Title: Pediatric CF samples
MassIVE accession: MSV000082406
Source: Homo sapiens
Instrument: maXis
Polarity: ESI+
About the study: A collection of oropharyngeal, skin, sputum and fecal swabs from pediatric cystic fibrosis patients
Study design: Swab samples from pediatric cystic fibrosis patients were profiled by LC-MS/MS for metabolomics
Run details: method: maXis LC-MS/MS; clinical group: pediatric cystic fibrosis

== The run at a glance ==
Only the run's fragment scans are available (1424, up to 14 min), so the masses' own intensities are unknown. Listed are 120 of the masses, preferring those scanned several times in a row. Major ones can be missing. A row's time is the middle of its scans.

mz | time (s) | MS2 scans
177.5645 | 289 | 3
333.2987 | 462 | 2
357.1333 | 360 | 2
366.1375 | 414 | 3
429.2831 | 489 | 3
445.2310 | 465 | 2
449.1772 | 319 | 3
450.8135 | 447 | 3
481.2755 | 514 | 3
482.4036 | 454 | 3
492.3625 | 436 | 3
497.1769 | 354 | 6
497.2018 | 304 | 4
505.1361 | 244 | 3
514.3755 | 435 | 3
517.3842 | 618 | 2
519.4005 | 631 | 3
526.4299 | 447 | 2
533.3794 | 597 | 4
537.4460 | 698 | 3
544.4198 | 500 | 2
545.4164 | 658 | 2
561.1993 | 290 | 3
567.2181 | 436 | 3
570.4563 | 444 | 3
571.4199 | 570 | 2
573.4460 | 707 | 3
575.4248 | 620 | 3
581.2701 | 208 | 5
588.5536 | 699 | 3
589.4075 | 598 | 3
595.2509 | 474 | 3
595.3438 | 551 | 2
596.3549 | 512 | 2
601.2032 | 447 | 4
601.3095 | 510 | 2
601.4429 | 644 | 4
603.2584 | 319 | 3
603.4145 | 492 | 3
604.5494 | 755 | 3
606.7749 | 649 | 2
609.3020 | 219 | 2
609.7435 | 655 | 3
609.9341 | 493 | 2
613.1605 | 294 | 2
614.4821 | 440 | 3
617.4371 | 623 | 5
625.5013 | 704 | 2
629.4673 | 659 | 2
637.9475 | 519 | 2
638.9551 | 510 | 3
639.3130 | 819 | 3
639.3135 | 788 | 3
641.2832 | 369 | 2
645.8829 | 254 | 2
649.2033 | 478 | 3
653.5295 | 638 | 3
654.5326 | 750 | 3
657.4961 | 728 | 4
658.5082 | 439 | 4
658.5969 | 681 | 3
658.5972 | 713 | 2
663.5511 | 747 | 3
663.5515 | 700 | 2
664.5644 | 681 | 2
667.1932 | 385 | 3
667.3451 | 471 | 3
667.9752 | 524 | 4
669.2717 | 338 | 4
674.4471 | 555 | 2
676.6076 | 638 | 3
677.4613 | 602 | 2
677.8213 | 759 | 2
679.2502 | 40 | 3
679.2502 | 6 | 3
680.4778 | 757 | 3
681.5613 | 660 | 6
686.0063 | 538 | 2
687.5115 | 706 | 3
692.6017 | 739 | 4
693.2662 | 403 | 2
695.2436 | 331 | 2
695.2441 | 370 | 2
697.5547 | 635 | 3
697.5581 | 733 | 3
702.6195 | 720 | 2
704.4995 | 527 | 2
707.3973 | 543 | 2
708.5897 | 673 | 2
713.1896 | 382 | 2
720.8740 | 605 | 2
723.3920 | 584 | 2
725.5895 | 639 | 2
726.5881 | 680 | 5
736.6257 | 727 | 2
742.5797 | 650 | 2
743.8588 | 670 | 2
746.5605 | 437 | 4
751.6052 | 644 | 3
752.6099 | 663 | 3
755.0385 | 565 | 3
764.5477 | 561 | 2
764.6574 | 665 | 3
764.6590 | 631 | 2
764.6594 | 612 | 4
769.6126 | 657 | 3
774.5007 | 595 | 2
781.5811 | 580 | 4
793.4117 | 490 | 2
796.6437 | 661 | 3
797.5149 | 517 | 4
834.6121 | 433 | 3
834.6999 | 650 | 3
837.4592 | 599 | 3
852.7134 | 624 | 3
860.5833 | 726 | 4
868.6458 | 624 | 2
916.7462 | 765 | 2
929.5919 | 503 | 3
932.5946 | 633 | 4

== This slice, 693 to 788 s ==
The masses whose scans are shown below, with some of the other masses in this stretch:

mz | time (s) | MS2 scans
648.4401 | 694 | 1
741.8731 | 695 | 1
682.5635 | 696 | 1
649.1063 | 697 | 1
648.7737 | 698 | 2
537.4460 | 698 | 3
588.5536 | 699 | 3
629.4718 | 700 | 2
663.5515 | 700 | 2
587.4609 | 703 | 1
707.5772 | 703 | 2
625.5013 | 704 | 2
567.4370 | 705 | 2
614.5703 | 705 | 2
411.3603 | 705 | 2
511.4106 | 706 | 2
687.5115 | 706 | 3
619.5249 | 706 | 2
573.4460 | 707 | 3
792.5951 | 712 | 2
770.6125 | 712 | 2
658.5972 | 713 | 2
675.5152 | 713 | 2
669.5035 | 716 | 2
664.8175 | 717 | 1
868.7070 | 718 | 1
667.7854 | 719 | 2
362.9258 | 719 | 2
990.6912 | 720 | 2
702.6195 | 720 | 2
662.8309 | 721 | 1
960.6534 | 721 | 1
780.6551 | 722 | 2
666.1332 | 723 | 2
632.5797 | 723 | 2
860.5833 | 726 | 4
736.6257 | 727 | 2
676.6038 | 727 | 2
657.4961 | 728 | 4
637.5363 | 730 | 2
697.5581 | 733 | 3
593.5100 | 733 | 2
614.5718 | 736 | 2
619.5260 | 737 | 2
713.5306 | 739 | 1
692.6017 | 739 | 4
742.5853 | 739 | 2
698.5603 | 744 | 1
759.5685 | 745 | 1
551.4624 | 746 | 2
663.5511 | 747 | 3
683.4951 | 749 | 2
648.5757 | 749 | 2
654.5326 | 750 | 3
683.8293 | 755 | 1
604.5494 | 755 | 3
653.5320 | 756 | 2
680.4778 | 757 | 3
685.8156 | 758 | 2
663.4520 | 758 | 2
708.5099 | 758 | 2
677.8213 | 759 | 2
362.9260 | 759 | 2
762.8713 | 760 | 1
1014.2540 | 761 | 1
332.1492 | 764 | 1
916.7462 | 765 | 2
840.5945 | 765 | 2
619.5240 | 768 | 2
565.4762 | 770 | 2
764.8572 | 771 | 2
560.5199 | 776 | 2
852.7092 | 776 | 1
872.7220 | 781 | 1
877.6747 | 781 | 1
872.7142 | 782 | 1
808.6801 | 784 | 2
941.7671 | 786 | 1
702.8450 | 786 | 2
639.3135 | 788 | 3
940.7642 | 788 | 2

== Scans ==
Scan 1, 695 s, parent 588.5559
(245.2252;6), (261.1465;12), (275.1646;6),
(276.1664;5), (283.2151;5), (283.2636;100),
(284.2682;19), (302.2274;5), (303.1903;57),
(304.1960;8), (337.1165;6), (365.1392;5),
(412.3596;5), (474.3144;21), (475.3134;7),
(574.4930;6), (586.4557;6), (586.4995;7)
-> Best ion formula, uncertain: C35H74NO5+. This scan alone may not settle the call.

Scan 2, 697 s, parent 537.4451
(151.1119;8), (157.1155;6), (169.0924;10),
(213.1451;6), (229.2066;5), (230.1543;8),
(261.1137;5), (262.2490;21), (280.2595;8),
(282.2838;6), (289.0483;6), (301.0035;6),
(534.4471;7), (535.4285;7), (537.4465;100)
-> Best ion formula, uncertain: C31H62NaO5+. Another ion of the same compound would help confirm this.

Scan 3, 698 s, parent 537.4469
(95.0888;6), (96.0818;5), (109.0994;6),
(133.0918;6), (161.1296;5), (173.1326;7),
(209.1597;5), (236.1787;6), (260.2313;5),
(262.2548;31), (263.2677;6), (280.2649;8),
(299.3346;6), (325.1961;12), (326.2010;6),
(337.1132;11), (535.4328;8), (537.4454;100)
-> Best ion formula, uncertain: C31H62NaO5+. Another ion of the same compound would help confirm this.

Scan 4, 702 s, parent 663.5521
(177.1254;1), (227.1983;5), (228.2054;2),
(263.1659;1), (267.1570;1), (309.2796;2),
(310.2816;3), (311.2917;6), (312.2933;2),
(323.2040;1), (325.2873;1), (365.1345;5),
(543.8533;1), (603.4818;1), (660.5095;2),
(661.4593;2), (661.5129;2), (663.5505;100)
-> Best ion formula, uncertain: C41H75O6+. This scan alone may not settle the call.

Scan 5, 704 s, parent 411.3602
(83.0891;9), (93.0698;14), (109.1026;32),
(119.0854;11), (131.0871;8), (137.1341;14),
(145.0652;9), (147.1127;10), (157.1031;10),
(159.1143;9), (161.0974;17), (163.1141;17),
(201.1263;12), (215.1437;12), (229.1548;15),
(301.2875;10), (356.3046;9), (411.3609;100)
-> Best ion formula, uncertain: C29H47O+. This scan alone may not settle the call.

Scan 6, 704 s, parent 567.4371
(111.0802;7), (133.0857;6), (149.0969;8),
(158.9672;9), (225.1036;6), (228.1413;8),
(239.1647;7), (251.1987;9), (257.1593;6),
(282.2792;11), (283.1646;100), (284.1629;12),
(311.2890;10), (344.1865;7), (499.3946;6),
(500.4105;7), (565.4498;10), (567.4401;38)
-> Low-mass fragments fit 133.0857 C6H13O3+, 111.0802 C7H11O+.

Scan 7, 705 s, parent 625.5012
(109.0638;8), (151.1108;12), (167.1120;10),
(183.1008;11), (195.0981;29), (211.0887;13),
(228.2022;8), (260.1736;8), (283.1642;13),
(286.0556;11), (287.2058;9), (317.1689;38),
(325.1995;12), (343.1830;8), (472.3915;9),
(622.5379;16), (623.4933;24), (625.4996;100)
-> Best ion formula, uncertain: C35H70NaO7+. Another ion of the same compound would help confirm this.

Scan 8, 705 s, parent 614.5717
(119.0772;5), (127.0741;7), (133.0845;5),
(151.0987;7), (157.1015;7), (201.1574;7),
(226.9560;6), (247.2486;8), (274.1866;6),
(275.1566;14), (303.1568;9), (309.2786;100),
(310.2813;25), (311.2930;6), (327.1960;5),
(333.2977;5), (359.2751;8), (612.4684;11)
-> Best ion formula, uncertain: C37H76NO5+. This scan alone may not settle the call. Confidence 0.78.
Annotated peaks:
127.0741: C7H11O2+
157.1015: C12H13+
309.2786: C20H37O2+
311.2930: C20H39O2+
333.2977: C19H41O4+

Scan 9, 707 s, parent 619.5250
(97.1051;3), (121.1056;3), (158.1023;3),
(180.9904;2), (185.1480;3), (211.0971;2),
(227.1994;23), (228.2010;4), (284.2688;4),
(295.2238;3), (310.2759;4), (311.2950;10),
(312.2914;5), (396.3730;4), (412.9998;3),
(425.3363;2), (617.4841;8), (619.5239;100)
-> Best ion formula, uncertain: C37H72NaO5+. Another ion of the same compound would help confirm this. Confidence 0.77.
Annotated peaks:
227.1994: C14H27O2+
295.2238: C16H32NaO3+
311.2950: C20H39O2+
619.5239: C37H72NaO5+ (precursor)

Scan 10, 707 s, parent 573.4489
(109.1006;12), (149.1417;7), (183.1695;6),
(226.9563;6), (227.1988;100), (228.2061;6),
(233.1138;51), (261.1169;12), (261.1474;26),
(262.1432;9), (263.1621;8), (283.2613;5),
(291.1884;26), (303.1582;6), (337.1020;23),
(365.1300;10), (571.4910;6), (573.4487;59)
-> Low-mass fragments fit 109.1006 C8H13+.

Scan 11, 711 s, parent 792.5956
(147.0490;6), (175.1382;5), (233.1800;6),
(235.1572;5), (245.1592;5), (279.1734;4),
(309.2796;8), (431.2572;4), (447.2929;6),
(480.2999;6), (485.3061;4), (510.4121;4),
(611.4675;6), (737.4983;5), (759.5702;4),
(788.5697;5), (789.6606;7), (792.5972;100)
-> The ion is C44H83NNaO9+. Another ion of the same compound would help confirm this.

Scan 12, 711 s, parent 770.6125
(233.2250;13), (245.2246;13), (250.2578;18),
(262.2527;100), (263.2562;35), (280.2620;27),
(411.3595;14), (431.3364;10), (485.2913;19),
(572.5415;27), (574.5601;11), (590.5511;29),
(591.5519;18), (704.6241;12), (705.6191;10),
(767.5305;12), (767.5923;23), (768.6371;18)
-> Ion C44H84NO9+, likely [M+H]+ of C44H83NO9; structure open. Confidence 0.96. Class: Sphingolipids.
Annotated peaks:
233.2250: C17H29+
245.2246: C18H29+
262.2527: C18H32N+
280.2620: C18H34NO+
411.3595: C29H47O+
431.3364: C24H47O6+
572.5415: C38H70NO2+
590.5511: C38H72NO3+

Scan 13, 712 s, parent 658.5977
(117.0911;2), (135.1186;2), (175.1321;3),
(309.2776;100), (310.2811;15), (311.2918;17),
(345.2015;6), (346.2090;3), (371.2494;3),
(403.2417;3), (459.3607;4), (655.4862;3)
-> Best ion formula, uncertain: C39H80NO6+. Confidence 0.59.
Candidates for C39H76O6 [M+NH4]+, with the chance of each:
0.15 CCCCCCCCC=CCCCCCCCC(=O)OCCOCCOCCOCCOCCCCCCCCCCCCC (in silico)
0.85 something else
Annotated peaks:
309.2776: C20H37O2+

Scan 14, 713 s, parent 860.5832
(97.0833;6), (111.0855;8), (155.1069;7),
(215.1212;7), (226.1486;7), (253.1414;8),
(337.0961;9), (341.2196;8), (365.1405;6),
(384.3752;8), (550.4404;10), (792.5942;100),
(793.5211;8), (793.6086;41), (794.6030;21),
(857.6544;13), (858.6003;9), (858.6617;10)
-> Low-mass fragments fit 155.1069 C9H15O2+.

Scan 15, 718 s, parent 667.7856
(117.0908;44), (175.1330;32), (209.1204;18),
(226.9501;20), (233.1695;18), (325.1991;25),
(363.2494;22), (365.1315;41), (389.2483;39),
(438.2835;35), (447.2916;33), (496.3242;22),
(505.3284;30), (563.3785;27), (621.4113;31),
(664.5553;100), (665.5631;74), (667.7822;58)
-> Low-mass fragments fit 117.0908 C6H13O2+.

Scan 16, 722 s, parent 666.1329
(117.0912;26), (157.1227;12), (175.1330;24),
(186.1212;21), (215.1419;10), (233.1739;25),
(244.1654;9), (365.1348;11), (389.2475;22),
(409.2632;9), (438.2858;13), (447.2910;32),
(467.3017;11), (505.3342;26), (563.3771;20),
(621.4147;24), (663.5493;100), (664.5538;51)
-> Low-mass fragments fit 157.1227 C9H17O2+, 117.0912 C6H13O2+.

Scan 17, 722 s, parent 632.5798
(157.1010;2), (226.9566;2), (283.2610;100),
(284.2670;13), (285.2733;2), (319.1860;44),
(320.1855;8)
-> [M+NH4]+ of C37H74O6; a weak lead is CCCCCCCCCCCCCCCC(=O)OCCOCCOCCOCCOCCCCCCCCCCCCC or something close to it. Confidence 0.52. Class: Fatty Acyls.
Candidates for C37H74O6 [M+NH4]+, with the chance of each:
0.39 CCCCCCCCCCCCCCCC(=O)OCCOCCOCCOCCOCCCCCCCCCCCCC
0.61 something else
Annotated peaks:
283.2610: C18H35O2+

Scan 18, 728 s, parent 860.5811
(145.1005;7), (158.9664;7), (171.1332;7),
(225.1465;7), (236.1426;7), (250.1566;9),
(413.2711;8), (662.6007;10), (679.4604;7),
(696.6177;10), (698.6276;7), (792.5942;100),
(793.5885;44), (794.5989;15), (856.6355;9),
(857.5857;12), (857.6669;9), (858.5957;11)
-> Low-mass fragments fit 145.1005 C11H13+.

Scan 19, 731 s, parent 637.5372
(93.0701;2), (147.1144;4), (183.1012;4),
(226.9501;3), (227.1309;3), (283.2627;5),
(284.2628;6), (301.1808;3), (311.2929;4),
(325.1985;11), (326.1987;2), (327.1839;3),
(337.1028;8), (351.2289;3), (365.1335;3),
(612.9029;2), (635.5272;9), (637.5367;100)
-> Best ion formula, uncertain: C39H73O6+. This scan alone may not settle the call.

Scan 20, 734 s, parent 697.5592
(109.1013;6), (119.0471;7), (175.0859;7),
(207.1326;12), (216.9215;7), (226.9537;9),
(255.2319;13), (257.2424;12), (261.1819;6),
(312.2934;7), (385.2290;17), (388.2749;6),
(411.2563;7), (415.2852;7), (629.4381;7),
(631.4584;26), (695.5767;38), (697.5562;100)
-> Low-mass fragments fit 109.1013 C8H13+.

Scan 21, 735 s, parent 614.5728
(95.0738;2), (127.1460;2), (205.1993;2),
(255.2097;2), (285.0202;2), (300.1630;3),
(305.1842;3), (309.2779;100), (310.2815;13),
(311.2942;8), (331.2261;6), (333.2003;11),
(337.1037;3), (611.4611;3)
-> Ion C37H76NO5+, likely [M+NH4]+ of C37H72O5; structure open. Confidence 0.79.
Annotated peaks:
309.2779: C20H37O2+
311.2942: C20H39O2+

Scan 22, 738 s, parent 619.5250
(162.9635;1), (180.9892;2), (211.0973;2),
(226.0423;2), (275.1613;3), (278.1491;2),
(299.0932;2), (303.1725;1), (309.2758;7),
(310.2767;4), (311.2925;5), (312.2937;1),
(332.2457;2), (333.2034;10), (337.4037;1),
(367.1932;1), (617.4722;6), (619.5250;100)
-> Appears at about the same time as scan 21, and together they fit one molecule, C37H72O5, as [M+NH4]+ there and [M+Na]+ here. Without that clue: Best ion formula, uncertain: C39H71O5+. This scan alone may not settle the call.

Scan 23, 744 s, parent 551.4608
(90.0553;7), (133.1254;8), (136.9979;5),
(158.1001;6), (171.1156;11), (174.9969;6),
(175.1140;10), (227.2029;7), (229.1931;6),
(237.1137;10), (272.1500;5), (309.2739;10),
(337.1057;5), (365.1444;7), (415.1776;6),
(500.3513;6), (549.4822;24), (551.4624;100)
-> Best ion formula, uncertain: C32H64NaO5+. Another ion of the same compound would help confirm this.

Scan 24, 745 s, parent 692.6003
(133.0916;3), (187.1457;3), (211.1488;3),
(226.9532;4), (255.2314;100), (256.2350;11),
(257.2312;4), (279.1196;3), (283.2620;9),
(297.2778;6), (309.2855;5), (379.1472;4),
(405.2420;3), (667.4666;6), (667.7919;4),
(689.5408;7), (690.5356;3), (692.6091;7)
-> Candidate ion formulas, none certain: C39H82NO8+, score 0.13.

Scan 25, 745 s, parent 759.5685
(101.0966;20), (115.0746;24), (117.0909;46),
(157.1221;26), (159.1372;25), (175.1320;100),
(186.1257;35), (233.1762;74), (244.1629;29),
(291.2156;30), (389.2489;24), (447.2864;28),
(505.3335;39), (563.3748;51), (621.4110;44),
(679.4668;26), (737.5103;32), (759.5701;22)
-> Best ion formula, uncertain: C42H81NO8P+. What was isolated is the M+1 isotope of that ion.

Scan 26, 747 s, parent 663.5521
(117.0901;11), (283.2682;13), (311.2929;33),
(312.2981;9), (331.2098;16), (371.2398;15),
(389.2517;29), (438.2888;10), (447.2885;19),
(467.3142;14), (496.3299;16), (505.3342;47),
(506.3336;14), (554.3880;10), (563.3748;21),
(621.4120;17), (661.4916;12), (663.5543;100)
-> Best ion formula, uncertain: C41H75O6+. Some main peaks are unassigned, so the spectrum may be mixed.

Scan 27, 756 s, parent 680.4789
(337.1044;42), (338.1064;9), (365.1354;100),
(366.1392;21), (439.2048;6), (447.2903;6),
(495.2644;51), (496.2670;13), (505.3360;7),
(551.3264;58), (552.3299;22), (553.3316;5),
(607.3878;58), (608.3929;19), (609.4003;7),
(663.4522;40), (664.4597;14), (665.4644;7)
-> Best ion formula, uncertain: C42H67NO4P+. Confidence 0.84. Class: Organic phosphoric acids and derivatives. This scan alone may not settle the call.
Annotated peaks:
495.2644: C30H40O4P+
551.3264: C34H48O4P+
607.3878: C38H56O4P+
663.4522: C42H64O4P+
664.4597: C42H65O4P+•

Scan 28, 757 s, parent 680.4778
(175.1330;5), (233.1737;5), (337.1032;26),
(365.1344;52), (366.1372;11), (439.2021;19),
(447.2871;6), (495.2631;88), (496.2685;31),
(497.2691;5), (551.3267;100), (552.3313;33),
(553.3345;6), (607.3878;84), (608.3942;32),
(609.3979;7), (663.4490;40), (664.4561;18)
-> [M+NH4]+ of C42H63O4P, probably Tris(2,4-di-tert-butylphenyl)phosphate, CC(C)(C)c1ccc(OP(=O)(Oc2ccc(C(C)(C)C)cc2C(C)(C)C)Oc2ccc(C(C)(C)C)cc2C(C)(C)C)c(C(C)(C)C)c1. Confidence 0.73. Class: Organic phosphoric acids and derivatives.
Candidates for C42H63O4P [M+NH4]+, with the chance of each:
0.73 Tris(2,4-di-tert-butylphenyl)phosphate, CC(C)(C)c1ccc(OP(=O)(Oc2ccc(C(C)(C)C)cc2C(C)(C)C)Oc2ccc(C(C)(C)C)cc2C(C)(C)C)c(C(C)(C)C)c1
0.27 something else
Annotated peaks:
439.2021: C26H32O4P+
495.2631: C30H40O4P+
551.3267: C34H48O4P+
607.3878: C38H56O4P+
608.3942: C38H57O4P+•
663.4490: C42H64O4P+
664.4561: C42H65O4P+•

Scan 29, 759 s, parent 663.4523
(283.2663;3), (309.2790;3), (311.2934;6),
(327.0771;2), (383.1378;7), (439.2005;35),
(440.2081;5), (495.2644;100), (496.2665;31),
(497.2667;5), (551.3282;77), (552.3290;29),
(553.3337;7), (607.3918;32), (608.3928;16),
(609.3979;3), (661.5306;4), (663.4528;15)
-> Elutes with scan 28, and together they fit one molecule, C42H63O4P, as [M+NH4]+ there and [M+H]+ here. [M+H]+, C42H63O4P, CC(C)(C)c1ccc(OP(=O)(Oc2ccc(C(C)(C)C)cc2C(C)(C)C)Oc2ccc(C(C)(C)C)cc2C(C)(C)C)c(C(C)(C)C)c1, Tris(2,4-di-tert-butylphenyl)phosphate [level 2]. Compound class: Organic acids and derivatives / Organic phosphoric acids and derivatives.
Annotated peaks:
327.0771: C18H16O4P+
383.1378: C22H24O4P+
439.2005: C26H32O4P+
495.2644: C30H40O4P+
551.3282: C34H48O4P+
607.3918: C38H56O4P+
663.4528: C42H64O4P+ (precursor)

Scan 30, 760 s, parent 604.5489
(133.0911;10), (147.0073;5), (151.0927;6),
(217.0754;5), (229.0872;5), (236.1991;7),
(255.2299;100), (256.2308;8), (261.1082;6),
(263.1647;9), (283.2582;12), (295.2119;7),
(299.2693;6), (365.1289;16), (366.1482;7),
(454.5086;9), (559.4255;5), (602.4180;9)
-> Candidate ion formulas, none certain: C35H74NO6+, score 0.33.

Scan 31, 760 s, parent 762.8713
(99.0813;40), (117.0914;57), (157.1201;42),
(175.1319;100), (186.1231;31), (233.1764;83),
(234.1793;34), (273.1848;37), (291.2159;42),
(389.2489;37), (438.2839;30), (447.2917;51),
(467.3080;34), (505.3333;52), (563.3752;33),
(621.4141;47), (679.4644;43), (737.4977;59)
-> Low-mass fragments fit 117.0914 C6H13O2+.

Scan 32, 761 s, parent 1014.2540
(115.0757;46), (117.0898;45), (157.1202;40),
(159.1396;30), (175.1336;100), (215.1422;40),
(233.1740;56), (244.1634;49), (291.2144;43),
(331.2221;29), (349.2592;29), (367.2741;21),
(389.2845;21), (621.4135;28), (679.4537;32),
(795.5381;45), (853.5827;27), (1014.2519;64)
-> Low-mass fragments fit 115.0757 C6H11O2+.

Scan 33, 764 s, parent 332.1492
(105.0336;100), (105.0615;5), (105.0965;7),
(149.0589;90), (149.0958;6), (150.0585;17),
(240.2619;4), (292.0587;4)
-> Likely Diethylene glycol dibenzoate, O=C(OCCOCCOC(=O)c1ccccc1)c1ccccc1 or a close isomer (C18H18O5, [M+NH4]+). Confidence 0.86. Class: Benzene and substituted derivatives.
Candidates for C18H18O5 [M+NH4]+, with the chance of each:
0.47 Diethylene glycol dibenzoate, O=C(OCCOCCOC(=O)c1ccccc1)c1ccccc1
0.53 something else
Annotated peaks:
105.0336: C7H5O+
149.0589: C9H9O2+
149.0958: C10H13O+

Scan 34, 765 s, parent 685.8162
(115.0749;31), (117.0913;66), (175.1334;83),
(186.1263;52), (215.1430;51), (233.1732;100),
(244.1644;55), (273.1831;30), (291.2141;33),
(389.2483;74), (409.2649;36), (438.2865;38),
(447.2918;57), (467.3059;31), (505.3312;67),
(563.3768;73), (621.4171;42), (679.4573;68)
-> Low-mass fragments fit 117.0913 C6H13O2+.

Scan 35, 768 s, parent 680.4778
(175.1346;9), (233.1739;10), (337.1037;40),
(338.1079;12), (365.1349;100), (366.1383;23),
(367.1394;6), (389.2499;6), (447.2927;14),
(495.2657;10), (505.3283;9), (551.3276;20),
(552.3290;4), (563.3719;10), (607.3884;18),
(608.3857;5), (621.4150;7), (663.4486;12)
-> Best ion formula, uncertain: C42H67NO4P+. This scan alone may not settle the call.

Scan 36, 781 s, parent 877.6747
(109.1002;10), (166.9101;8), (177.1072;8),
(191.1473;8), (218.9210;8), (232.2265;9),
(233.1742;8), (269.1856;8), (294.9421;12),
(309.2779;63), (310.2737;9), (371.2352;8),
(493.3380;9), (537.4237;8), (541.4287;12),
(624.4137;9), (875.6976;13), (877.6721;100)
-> Low-mass fragments fit 109.1002 C8H13+.

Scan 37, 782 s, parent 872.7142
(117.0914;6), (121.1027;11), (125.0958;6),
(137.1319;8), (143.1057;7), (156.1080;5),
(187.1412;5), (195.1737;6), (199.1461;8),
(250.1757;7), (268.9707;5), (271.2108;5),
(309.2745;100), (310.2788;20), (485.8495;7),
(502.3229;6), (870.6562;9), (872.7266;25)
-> Low-mass fragments fit 137.1319 C10H17+, 125.0958 C8H13O+, 117.0914 C6H13O2+.

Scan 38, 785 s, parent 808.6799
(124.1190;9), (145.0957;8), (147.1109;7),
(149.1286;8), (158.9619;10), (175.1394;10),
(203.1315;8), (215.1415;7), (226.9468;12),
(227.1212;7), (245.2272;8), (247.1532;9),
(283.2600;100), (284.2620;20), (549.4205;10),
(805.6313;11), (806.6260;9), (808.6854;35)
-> Best ion formula, uncertain: C45H94NO10+. This scan alone may not settle the call. Some main peaks are unassigned, so the spectrum may be mixed.

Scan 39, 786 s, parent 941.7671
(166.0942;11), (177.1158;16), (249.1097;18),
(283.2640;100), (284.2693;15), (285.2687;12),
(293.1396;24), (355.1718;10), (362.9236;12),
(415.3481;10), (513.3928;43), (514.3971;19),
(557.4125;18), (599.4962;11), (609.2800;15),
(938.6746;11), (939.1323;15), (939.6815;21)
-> No annotation.

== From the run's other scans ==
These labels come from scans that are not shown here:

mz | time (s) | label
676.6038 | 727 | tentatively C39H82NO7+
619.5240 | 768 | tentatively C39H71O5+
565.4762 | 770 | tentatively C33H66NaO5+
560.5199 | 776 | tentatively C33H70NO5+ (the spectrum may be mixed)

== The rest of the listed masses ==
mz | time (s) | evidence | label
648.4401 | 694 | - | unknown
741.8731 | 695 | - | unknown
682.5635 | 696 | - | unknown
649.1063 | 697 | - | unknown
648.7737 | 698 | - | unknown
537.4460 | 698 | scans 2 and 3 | tentatively C31H62NaO5+, in a PEG-type series, so probably a contaminant
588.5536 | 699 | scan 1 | tentatively C35H74NO5+
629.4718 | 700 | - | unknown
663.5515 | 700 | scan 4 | tentatively C41H75O6+
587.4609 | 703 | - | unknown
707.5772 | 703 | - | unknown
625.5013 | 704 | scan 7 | tentatively C35H70NaO7+
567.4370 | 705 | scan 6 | unknown
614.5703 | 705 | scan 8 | tentatively C37H76NO5+
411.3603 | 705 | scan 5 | tentatively C29H47O+
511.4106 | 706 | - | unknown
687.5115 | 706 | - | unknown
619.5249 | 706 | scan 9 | tentatively C37H72NaO5+
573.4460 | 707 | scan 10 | unknown
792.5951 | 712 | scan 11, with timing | probably [M+Na]+ of the molecule that gives 770.6125 (C44H83NO9)
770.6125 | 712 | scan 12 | probably C44H83NO9 [M+H]+
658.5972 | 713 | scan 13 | tentatively C39H80NO6+
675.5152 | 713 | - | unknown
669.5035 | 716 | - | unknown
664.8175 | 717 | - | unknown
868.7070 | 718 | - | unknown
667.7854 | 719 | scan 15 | unknown
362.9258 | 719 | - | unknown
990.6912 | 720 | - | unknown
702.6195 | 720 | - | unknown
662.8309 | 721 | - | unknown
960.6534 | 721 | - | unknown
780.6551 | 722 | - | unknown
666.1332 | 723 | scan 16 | unknown
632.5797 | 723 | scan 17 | tentatively CCCCCCCCCCCCCCCC(=O)OCCOCCOCCOCCOCCCCCCCCCCCCC or an isomer, C37H74O6 [M+NH4]+, usually a lab contaminant
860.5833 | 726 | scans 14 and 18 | unknown
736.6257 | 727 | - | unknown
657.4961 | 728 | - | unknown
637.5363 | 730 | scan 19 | tentatively C39H73O6+
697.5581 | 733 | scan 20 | unknown
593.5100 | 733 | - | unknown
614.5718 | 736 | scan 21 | probably C37H72O5 [M+NH4]+
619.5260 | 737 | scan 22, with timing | tentatively C39H71O5+, though it may just be [M+Na]+ of the molecule that gives 614.5718 (C37H72O5)
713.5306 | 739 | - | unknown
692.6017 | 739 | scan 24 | unknown
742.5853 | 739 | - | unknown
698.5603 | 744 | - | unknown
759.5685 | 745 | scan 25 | perhaps an isotope peak of C42H81NO8P+
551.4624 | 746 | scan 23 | tentatively C32H64NaO5+
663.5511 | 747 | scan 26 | tentatively C41H75O6+ (the spectrum may be mixed)
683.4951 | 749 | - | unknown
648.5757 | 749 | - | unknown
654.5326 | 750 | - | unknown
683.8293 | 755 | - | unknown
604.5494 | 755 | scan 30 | unknown
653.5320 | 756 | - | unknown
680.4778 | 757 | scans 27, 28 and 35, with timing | probably [M+NH4]+ of the molecule that gives 663.4520 (putatively Tris(2,4-di-tert-butylphenyl)phosphate), usually a lab contaminant
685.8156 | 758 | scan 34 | unknown
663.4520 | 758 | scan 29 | putatively Tris(2,4-di-tert-butylphenyl)phosphate, C42H63O4P [M+H]+, usually a lab contaminant
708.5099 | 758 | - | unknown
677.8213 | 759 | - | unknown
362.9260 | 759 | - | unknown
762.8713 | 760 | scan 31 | unknown
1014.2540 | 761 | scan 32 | unknown
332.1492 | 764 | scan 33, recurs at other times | likely Diethylene glycol dibenzoate or an isomer, C18H18O5 [M+NH4]+, usually a lab contaminant (perhaps background, or a peak's tail)
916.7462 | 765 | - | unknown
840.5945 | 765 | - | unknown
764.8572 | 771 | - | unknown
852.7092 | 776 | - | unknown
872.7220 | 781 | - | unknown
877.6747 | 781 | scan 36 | unknown
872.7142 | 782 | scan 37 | unknown
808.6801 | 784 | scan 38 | tentatively C45H94NO10+ (the spectrum may be mixed)
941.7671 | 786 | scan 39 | unknown
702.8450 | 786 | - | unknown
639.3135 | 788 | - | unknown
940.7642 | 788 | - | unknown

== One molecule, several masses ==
- At 712 s, 2 masses probably come from one molecule, C44H83NO9: 770.6125 [M+H]+ and 792.5951 [M+Na]+.
- At 758 s, 2 masses probably come from one molecule, putatively Tris(2,4-di-tert-butylphenyl)phosphate (C42H63O4P), usually a lab contaminant: 663.4520 [M+H]+ and 680.4778 [M+NH4]+.